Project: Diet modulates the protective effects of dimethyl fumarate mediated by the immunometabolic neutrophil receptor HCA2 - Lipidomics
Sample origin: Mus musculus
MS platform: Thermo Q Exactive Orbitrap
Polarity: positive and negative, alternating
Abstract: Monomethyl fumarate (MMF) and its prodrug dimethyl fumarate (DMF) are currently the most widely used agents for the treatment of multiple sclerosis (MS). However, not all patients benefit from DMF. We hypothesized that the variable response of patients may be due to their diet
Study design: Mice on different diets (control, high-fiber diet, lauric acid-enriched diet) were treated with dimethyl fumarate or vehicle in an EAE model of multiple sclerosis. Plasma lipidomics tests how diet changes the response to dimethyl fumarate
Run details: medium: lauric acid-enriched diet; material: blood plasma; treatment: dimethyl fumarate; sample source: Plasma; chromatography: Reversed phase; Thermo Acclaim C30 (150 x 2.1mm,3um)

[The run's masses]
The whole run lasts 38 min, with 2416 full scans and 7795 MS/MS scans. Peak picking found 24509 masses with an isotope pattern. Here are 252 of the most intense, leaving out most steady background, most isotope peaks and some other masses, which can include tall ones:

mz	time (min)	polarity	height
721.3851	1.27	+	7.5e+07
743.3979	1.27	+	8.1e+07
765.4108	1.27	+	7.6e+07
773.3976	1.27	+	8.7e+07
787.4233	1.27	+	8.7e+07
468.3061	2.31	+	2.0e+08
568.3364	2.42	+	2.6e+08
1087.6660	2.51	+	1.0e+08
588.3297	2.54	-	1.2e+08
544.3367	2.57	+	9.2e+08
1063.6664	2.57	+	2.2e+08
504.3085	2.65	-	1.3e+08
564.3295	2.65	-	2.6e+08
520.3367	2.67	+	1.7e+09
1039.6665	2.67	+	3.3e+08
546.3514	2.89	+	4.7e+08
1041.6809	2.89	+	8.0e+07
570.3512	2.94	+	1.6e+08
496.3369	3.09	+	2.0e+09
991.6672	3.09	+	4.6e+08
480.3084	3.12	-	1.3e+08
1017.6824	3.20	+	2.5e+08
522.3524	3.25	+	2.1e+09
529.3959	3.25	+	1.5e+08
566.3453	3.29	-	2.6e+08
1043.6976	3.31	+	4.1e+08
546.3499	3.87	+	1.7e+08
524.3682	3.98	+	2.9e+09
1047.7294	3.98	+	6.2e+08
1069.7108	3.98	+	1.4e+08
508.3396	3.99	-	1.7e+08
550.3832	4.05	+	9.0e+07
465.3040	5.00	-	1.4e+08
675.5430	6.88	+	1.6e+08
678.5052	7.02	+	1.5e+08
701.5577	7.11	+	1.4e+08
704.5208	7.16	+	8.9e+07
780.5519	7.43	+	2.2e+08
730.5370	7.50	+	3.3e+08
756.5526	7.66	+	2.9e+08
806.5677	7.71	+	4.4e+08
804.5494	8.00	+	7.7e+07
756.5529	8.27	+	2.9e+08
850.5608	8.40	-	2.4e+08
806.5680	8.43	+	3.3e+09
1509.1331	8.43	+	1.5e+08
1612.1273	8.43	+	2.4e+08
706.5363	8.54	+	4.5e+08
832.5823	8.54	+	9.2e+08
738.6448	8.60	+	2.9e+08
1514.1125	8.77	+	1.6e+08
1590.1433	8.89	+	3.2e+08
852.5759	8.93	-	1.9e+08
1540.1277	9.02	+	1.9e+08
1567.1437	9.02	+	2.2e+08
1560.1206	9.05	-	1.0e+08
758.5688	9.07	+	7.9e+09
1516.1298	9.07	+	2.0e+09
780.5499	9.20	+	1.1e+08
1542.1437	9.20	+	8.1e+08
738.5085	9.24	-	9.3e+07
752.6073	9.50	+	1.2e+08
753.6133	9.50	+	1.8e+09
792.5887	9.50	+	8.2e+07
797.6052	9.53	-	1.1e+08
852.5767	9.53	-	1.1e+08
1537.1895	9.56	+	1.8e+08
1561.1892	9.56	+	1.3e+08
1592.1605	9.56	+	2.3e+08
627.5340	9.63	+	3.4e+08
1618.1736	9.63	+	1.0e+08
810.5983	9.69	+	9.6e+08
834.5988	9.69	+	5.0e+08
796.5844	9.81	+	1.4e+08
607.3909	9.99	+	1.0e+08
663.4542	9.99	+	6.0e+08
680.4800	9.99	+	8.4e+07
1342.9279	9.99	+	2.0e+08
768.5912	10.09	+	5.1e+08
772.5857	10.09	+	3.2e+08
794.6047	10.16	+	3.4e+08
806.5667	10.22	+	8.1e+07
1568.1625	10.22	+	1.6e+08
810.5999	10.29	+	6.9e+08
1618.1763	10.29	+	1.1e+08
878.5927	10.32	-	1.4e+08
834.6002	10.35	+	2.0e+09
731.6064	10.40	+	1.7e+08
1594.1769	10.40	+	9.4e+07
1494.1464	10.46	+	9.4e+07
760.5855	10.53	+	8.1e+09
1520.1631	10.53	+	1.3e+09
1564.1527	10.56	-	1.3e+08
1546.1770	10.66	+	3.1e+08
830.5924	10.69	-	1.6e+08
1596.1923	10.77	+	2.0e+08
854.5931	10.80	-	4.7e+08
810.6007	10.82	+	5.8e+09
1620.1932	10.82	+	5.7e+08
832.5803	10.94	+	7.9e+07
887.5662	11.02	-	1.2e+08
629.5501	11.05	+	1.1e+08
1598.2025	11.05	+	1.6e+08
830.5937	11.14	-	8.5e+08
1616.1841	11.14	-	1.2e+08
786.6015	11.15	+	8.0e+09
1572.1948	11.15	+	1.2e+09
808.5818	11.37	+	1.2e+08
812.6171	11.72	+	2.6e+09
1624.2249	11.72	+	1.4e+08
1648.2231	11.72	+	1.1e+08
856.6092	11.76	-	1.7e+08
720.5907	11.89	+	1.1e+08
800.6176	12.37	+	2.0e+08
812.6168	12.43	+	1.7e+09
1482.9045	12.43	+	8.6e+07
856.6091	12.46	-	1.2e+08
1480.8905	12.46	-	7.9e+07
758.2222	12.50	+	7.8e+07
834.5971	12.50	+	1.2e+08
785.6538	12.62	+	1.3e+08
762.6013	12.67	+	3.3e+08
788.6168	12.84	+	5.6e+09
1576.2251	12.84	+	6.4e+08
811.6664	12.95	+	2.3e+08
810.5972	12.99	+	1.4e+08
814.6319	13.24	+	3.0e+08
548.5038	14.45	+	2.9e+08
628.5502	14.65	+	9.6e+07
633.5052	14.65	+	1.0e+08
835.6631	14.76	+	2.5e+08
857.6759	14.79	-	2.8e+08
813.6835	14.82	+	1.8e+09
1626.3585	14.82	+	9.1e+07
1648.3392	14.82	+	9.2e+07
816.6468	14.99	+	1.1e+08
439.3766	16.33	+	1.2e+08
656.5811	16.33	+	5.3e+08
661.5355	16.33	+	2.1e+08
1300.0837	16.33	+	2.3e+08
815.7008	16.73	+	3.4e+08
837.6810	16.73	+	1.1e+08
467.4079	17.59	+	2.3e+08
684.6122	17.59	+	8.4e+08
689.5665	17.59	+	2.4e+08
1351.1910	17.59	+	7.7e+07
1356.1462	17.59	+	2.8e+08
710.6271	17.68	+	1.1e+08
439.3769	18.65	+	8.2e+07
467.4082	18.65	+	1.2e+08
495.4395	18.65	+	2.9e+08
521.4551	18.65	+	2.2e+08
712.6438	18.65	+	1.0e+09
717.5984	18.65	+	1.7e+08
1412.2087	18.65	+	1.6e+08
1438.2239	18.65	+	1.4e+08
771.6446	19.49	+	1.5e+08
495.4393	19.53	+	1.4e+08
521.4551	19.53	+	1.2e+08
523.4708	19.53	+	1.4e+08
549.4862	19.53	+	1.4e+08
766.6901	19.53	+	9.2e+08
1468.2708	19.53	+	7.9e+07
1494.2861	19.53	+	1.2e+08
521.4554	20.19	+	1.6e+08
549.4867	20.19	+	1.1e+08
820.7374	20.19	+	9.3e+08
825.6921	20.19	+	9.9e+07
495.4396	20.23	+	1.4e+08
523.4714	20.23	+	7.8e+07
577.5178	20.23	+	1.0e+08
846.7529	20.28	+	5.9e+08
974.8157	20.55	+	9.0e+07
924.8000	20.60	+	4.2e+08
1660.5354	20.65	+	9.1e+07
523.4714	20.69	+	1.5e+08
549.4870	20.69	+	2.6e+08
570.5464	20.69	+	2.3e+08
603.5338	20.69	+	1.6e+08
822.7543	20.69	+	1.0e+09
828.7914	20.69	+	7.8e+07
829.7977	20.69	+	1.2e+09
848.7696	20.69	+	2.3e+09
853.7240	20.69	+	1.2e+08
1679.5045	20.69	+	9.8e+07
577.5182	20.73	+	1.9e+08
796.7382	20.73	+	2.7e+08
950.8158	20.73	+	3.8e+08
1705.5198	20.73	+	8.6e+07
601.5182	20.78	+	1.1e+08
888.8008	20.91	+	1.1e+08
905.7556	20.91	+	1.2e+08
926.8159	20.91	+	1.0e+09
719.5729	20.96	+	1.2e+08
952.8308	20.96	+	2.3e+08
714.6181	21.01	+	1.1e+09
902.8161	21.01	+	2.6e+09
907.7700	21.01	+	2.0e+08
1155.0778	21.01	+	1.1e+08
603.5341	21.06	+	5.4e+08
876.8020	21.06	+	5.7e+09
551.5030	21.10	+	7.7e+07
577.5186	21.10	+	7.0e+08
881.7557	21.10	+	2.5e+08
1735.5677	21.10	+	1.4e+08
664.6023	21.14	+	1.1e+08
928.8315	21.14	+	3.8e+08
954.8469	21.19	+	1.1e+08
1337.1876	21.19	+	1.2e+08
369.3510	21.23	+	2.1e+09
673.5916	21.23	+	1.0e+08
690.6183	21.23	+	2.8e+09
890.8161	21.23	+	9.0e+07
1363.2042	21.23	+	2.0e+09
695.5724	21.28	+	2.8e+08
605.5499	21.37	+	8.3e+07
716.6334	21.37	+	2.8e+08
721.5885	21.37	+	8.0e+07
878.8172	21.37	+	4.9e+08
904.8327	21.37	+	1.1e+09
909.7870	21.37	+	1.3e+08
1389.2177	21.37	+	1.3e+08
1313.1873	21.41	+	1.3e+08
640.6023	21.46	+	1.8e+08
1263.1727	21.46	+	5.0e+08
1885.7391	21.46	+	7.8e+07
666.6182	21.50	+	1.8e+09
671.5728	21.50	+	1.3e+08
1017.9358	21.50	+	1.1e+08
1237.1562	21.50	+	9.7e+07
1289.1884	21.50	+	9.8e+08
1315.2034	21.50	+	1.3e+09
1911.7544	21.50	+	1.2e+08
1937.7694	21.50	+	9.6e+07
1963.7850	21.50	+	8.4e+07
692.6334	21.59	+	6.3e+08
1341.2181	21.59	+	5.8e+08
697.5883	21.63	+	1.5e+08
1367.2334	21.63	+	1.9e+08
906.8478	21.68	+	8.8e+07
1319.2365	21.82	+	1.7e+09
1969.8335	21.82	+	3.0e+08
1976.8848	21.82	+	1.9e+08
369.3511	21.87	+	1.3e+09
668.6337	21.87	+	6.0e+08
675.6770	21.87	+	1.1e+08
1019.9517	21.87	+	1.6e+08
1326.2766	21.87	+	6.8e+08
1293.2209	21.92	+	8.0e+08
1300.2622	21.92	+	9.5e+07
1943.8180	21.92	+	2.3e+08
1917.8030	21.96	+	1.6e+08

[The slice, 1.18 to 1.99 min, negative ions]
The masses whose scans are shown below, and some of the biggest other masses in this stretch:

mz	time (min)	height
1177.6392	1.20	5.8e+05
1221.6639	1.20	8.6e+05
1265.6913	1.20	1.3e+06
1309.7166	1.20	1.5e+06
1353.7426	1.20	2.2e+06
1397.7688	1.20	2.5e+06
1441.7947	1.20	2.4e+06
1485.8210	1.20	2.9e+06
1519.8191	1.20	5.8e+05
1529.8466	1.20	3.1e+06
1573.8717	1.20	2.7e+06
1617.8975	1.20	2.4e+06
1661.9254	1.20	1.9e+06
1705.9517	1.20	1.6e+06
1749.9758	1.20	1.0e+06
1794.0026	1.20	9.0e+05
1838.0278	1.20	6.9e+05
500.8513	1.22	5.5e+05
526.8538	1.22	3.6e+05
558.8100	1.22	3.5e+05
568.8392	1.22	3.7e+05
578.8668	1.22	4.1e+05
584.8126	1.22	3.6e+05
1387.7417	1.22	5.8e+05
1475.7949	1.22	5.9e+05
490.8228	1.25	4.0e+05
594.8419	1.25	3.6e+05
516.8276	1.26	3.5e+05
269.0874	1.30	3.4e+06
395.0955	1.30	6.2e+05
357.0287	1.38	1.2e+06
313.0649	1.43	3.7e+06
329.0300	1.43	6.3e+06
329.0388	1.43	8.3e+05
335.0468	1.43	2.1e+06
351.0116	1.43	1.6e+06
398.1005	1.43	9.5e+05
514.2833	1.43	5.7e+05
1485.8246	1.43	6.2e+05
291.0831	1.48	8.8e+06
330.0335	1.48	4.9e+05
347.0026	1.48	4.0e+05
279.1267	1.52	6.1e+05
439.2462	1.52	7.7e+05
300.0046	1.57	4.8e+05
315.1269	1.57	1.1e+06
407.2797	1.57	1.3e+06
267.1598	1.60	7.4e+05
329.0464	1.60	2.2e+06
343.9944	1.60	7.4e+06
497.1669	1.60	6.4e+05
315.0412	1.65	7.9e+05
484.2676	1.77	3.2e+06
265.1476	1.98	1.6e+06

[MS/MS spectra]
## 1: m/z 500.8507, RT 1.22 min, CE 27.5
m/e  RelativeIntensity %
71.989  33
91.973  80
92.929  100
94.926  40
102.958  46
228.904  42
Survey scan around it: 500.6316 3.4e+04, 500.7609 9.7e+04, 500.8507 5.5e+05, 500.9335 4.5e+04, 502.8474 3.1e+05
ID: Likely inorganic or metal-containing ion.

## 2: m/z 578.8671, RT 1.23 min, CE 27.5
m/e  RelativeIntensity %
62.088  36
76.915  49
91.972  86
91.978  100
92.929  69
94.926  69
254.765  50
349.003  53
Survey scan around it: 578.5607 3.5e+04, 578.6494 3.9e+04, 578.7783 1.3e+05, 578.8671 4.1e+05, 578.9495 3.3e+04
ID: Likely inorganic or metal-containing ion.

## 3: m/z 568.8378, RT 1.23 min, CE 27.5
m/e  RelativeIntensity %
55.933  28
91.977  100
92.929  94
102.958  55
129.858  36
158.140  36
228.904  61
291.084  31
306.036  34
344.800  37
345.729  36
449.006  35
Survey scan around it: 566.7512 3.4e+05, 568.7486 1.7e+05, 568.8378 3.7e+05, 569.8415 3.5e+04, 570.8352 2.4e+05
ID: Likely inorganic or metal-containing ion.

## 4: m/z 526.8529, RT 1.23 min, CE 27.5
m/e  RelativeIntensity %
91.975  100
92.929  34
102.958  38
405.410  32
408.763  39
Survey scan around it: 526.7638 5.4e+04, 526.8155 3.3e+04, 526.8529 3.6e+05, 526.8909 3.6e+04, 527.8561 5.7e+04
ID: Likely inorganic or metal-containing ion.

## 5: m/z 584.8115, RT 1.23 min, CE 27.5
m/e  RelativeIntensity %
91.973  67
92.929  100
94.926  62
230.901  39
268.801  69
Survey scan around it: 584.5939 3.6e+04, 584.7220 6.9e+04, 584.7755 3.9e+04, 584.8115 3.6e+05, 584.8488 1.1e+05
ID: Likely inorganic or metal-containing ion.

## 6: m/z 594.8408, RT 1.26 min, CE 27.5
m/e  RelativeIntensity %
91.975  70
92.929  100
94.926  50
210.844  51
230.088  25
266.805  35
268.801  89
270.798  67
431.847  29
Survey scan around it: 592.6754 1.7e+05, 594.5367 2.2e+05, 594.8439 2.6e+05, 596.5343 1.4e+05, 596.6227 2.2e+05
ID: Likely inorganic or metal-containing ion.

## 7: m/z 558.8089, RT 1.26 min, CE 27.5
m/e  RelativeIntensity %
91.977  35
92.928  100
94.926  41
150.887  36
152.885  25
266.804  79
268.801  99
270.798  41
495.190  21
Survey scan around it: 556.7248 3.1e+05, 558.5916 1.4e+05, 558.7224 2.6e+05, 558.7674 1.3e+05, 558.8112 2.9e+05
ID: Likely inorganic or metal-containing ion. The spectrum may be mixed.

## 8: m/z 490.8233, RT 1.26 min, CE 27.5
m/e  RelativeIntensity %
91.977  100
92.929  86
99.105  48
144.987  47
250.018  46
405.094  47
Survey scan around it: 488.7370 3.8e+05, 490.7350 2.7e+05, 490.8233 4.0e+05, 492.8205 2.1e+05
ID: Likely inorganic or metal-containing ion. A better scan would help confirm this.

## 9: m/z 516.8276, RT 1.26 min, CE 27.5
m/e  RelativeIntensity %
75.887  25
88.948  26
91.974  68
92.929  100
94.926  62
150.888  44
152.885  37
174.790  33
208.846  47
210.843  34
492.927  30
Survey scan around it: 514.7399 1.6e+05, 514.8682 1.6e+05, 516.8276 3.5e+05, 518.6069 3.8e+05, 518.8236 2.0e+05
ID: Likely inorganic or metal-containing ion.

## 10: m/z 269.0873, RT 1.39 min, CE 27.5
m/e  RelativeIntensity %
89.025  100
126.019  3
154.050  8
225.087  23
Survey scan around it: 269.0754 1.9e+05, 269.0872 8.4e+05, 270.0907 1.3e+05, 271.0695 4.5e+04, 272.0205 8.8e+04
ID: Ion formula probably C9H17O9-.
Peak assignments:
- 89.025: C3H5O3-

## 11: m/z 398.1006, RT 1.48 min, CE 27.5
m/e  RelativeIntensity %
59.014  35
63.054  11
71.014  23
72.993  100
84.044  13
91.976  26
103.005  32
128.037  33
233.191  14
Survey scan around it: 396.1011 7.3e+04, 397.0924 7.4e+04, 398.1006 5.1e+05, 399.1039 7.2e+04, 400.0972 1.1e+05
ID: Small ions: 103.005 C3H3O4-, 72.993 C2HO3-, 71.014 C3H3O2-, 59.014 C2H3O2-. Tentative formulas, best first: C24H16NO5- 0.08.

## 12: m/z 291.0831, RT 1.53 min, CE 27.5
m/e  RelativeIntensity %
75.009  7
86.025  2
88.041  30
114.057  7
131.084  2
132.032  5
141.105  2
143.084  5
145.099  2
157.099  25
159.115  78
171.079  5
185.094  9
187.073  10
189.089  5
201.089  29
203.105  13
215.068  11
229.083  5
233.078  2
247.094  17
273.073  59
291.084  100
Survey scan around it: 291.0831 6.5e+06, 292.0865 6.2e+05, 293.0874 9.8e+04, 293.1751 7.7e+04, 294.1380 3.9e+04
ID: EDTA, C10H16N2O8, [M-H]-, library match (level 2). SMILES O=C(O)CN(CCN(CC(=O)O)CC(=O)O)CC(=O)O.
Peak assignments:
- 291.084: precursor
- 273.073: C10H13N2O7- (H2O lost)
- 247.094: C9H15N2O6- (CO2 lost)
- 233.078: C8H13N2O6- (piece *N(CCN(CC(=O)O)CC(=O)O)CC(=O)O)
- 229.083: C9H13N2O5- (CH2O3 lost)
- 215.068: C8H11N2O5- (C2H4O3 lost)
- 203.105: C8H15N2O4- (C2O4 lost)
- 201.089: C8H13N2O4- (C2H2O4 lost)
- 189.089: C7H13N2O4-
- 187.073: C7H11N2O4-
- 185.094: C8H13N2O3-
- 171.079: C7H11N2O3-
- 159.115: C7H15N2O2-
- 157.099: C7H13N2O2-
- 145.099: C6H13N2O2-
- 143.084: C6H11N2O2-
- 141.105: C7H13N2O-
- 132.032: C4H6NO4- (piece *N(CC(=O)O)CC(=O)O)
- 131.084: C5H11N2O2-
- 114.057: C5H8NO2-
- 88.041: C3H6NO2-
- 86.025: C3H4NO2-
- 75.009: C2H3O3-

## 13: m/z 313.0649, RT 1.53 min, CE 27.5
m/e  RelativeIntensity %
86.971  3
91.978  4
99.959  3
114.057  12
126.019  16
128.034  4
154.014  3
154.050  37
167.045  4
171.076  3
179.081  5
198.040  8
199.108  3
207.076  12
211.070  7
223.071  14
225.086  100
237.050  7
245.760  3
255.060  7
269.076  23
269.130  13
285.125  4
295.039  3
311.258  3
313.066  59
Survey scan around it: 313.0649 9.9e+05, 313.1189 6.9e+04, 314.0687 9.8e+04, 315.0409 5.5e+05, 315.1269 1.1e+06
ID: Elutes with scan 12, and together they fit one molecule, C10H16N2O8, as [M-H]- there and [M+Na-2H]- here. Likely EDTA, O=C(O)CN(CCN(CC(=O)O)CC(=O)O)CC(=O)O (C10H16N2O8, [M+Na-2H]-). This ion alone may not settle the call.
Peak assignments:
- 313.066: precursor
- 269.076: C9H14N2NaO6- (CO2 lost)
- 255.060: C8H12N2NaO6- (C2H2O2 lost)
- 237.050: C8H10N2NaO5- (C2H4O3 lost)
- 225.086: C8H14N2NaO4- (C2O4 lost)
- 223.071: C8H12N2NaO4- (C2H2O4 lost)
- 211.070: C7H12N2NaO4-
- 207.076: C8H12N2NaO3-
- 198.040: C6H9NNaO5-
- 179.081: C7H12N2NaO2-
- 154.050: C5H9NNaO3-
- 128.034: C3H7NNaO3-
- 114.057: C5H8NO2-

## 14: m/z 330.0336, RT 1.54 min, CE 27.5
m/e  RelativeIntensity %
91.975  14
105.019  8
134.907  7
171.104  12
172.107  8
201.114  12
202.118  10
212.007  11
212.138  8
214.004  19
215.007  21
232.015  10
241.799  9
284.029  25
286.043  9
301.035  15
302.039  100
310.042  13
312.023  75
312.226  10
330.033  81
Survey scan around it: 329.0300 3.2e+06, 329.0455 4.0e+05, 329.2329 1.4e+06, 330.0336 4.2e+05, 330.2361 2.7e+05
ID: The ion is C16H9O8-. The selected precursor is its M+1 isotope peak.

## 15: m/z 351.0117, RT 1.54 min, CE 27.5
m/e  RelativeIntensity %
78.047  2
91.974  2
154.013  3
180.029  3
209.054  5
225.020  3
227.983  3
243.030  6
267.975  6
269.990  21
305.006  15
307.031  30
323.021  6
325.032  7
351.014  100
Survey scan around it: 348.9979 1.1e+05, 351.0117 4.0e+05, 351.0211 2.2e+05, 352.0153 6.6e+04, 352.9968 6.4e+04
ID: The ion is C16H8NaO8-. This ion alone may not settle the call.

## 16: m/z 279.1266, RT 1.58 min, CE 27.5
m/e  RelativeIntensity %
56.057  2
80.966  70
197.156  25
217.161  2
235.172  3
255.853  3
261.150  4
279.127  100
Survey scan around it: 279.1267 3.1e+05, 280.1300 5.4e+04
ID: The ion is C12H23O5S-.
Peak assignments:
- 279.127: precursor
- 197.156: C12H21O2- (H2O3S lost)
- 80.966: HO3S-

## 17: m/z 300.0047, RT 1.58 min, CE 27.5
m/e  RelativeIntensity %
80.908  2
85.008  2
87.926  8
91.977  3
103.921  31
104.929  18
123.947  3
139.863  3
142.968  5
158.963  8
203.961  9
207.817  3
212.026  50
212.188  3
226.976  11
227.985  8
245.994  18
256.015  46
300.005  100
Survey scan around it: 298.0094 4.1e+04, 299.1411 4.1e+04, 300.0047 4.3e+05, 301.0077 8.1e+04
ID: Likely inorganic or metal-containing ion.

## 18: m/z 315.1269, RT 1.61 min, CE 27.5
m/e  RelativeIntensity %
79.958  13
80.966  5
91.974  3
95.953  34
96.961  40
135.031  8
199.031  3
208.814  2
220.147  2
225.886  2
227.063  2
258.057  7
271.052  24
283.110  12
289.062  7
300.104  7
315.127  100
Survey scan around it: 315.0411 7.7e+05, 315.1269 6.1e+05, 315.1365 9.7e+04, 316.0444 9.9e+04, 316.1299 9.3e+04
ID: C15H23O5S-; most likely C15H24O5S as [M-H]-. No structure assigned. The spectrum may be mixed.
Peak assignments:
- 315.127: precursor
- 135.031: C4H7O5-
- 96.961: HO4S-
- 80.966: HO3S-

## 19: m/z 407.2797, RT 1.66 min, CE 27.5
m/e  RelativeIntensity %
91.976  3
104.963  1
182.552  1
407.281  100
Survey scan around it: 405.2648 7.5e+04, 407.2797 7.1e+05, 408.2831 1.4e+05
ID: Ion formula probably C24H39O5-. A better scan would help confirm this.
Possible structures for C24H40O5 [M-H]- (probability):
- 5% 4,5-dihexyl-2,3-dihydroxy-6-pentoxybenzoic acid, CCCCCCc1c(O)c(O)c(C(=O)O)c(OCCCCC)c1CCCCCC
- 3% cholic acid, CC(CCC(=O)O)C1CCC2C3C(O)CC4CC(O)CCC4(C)C3CC(O)C12C
- 3% 2-heptoxy-5,6-dihydroxy-3,4-dipentylbenzoic acid, CCCCCCCOc1c(CCCCC)c(CCCCC)c(O)c(O)c1C(=O)O
- 3% CCCCCc1c(O)c(OC(=O)O)c(OCC)c(CCCCC)c1CCCCC
- 86% none of these

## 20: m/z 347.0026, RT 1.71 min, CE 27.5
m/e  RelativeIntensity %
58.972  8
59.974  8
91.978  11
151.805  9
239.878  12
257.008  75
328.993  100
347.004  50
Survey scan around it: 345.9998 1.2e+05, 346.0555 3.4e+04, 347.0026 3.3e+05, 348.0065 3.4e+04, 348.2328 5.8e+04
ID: Mass differences fit H2O to 328.993. Tentative formulas, best first: C10H8ClN4O8- 0.49.

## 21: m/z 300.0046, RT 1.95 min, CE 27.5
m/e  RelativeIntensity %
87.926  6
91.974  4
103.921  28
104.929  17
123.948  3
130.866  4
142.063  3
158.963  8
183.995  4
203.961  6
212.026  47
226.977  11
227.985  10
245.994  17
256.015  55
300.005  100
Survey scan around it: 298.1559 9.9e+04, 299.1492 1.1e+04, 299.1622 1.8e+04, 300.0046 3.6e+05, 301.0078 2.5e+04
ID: Likely inorganic or metal-containing ion.

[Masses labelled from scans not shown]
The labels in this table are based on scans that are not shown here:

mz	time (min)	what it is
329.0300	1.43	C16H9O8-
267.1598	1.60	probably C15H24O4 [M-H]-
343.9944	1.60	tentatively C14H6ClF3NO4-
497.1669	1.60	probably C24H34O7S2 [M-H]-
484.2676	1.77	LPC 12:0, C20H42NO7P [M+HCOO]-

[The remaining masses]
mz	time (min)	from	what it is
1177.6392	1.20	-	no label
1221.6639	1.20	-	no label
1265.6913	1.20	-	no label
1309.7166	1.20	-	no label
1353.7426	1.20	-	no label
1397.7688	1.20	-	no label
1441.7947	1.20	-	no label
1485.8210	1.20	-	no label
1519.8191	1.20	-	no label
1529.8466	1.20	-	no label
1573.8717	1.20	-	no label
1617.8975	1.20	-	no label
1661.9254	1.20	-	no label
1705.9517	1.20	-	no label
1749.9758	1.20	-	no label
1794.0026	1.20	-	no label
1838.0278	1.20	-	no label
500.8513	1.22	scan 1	probably an inorganic or metal-containing ion
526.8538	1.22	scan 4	probably an inorganic or metal-containing ion
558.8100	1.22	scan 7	probably an inorganic or metal-containing ion
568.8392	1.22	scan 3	probably an inorganic or metal-containing ion
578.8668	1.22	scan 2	probably an inorganic or metal-containing ion
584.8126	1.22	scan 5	probably an inorganic or metal-containing ion
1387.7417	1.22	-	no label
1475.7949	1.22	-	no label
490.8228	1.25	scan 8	probably an inorganic or metal-containing ion
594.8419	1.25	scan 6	probably an inorganic or metal-containing ion
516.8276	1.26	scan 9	probably an inorganic or metal-containing ion
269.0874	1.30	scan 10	tentatively C9H17O9-
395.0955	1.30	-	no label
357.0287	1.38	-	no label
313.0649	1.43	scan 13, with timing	probably [M+Na-2H]- of the molecule that gives 291.0831 (putatively EDTA), usually a lab contaminant
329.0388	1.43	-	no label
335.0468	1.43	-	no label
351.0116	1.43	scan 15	probably C16H8NaO8-
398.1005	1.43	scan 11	no label
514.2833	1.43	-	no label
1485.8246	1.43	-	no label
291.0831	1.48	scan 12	putatively EDTA, C10H16N2O8 [M-H]-, usually a lab contaminant
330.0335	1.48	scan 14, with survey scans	probably an isotope peak of 329.0300
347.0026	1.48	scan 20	no label
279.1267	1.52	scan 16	C12H23O5S-
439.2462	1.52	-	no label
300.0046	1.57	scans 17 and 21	probably an inorganic or metal-containing ion
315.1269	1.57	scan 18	probably C15H24O5S [M-H]- (the spectrum may be mixed)
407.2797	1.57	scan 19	tentatively C24H39O5-
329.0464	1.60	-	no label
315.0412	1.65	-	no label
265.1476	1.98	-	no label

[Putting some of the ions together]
- At 1.48 min, 2 masses probably come from one molecule, putatively EDTA (C10H16N2O8), usually a lab contaminant: 291.0831 [M-H]- and 313.0649 [M+Na-2H]-.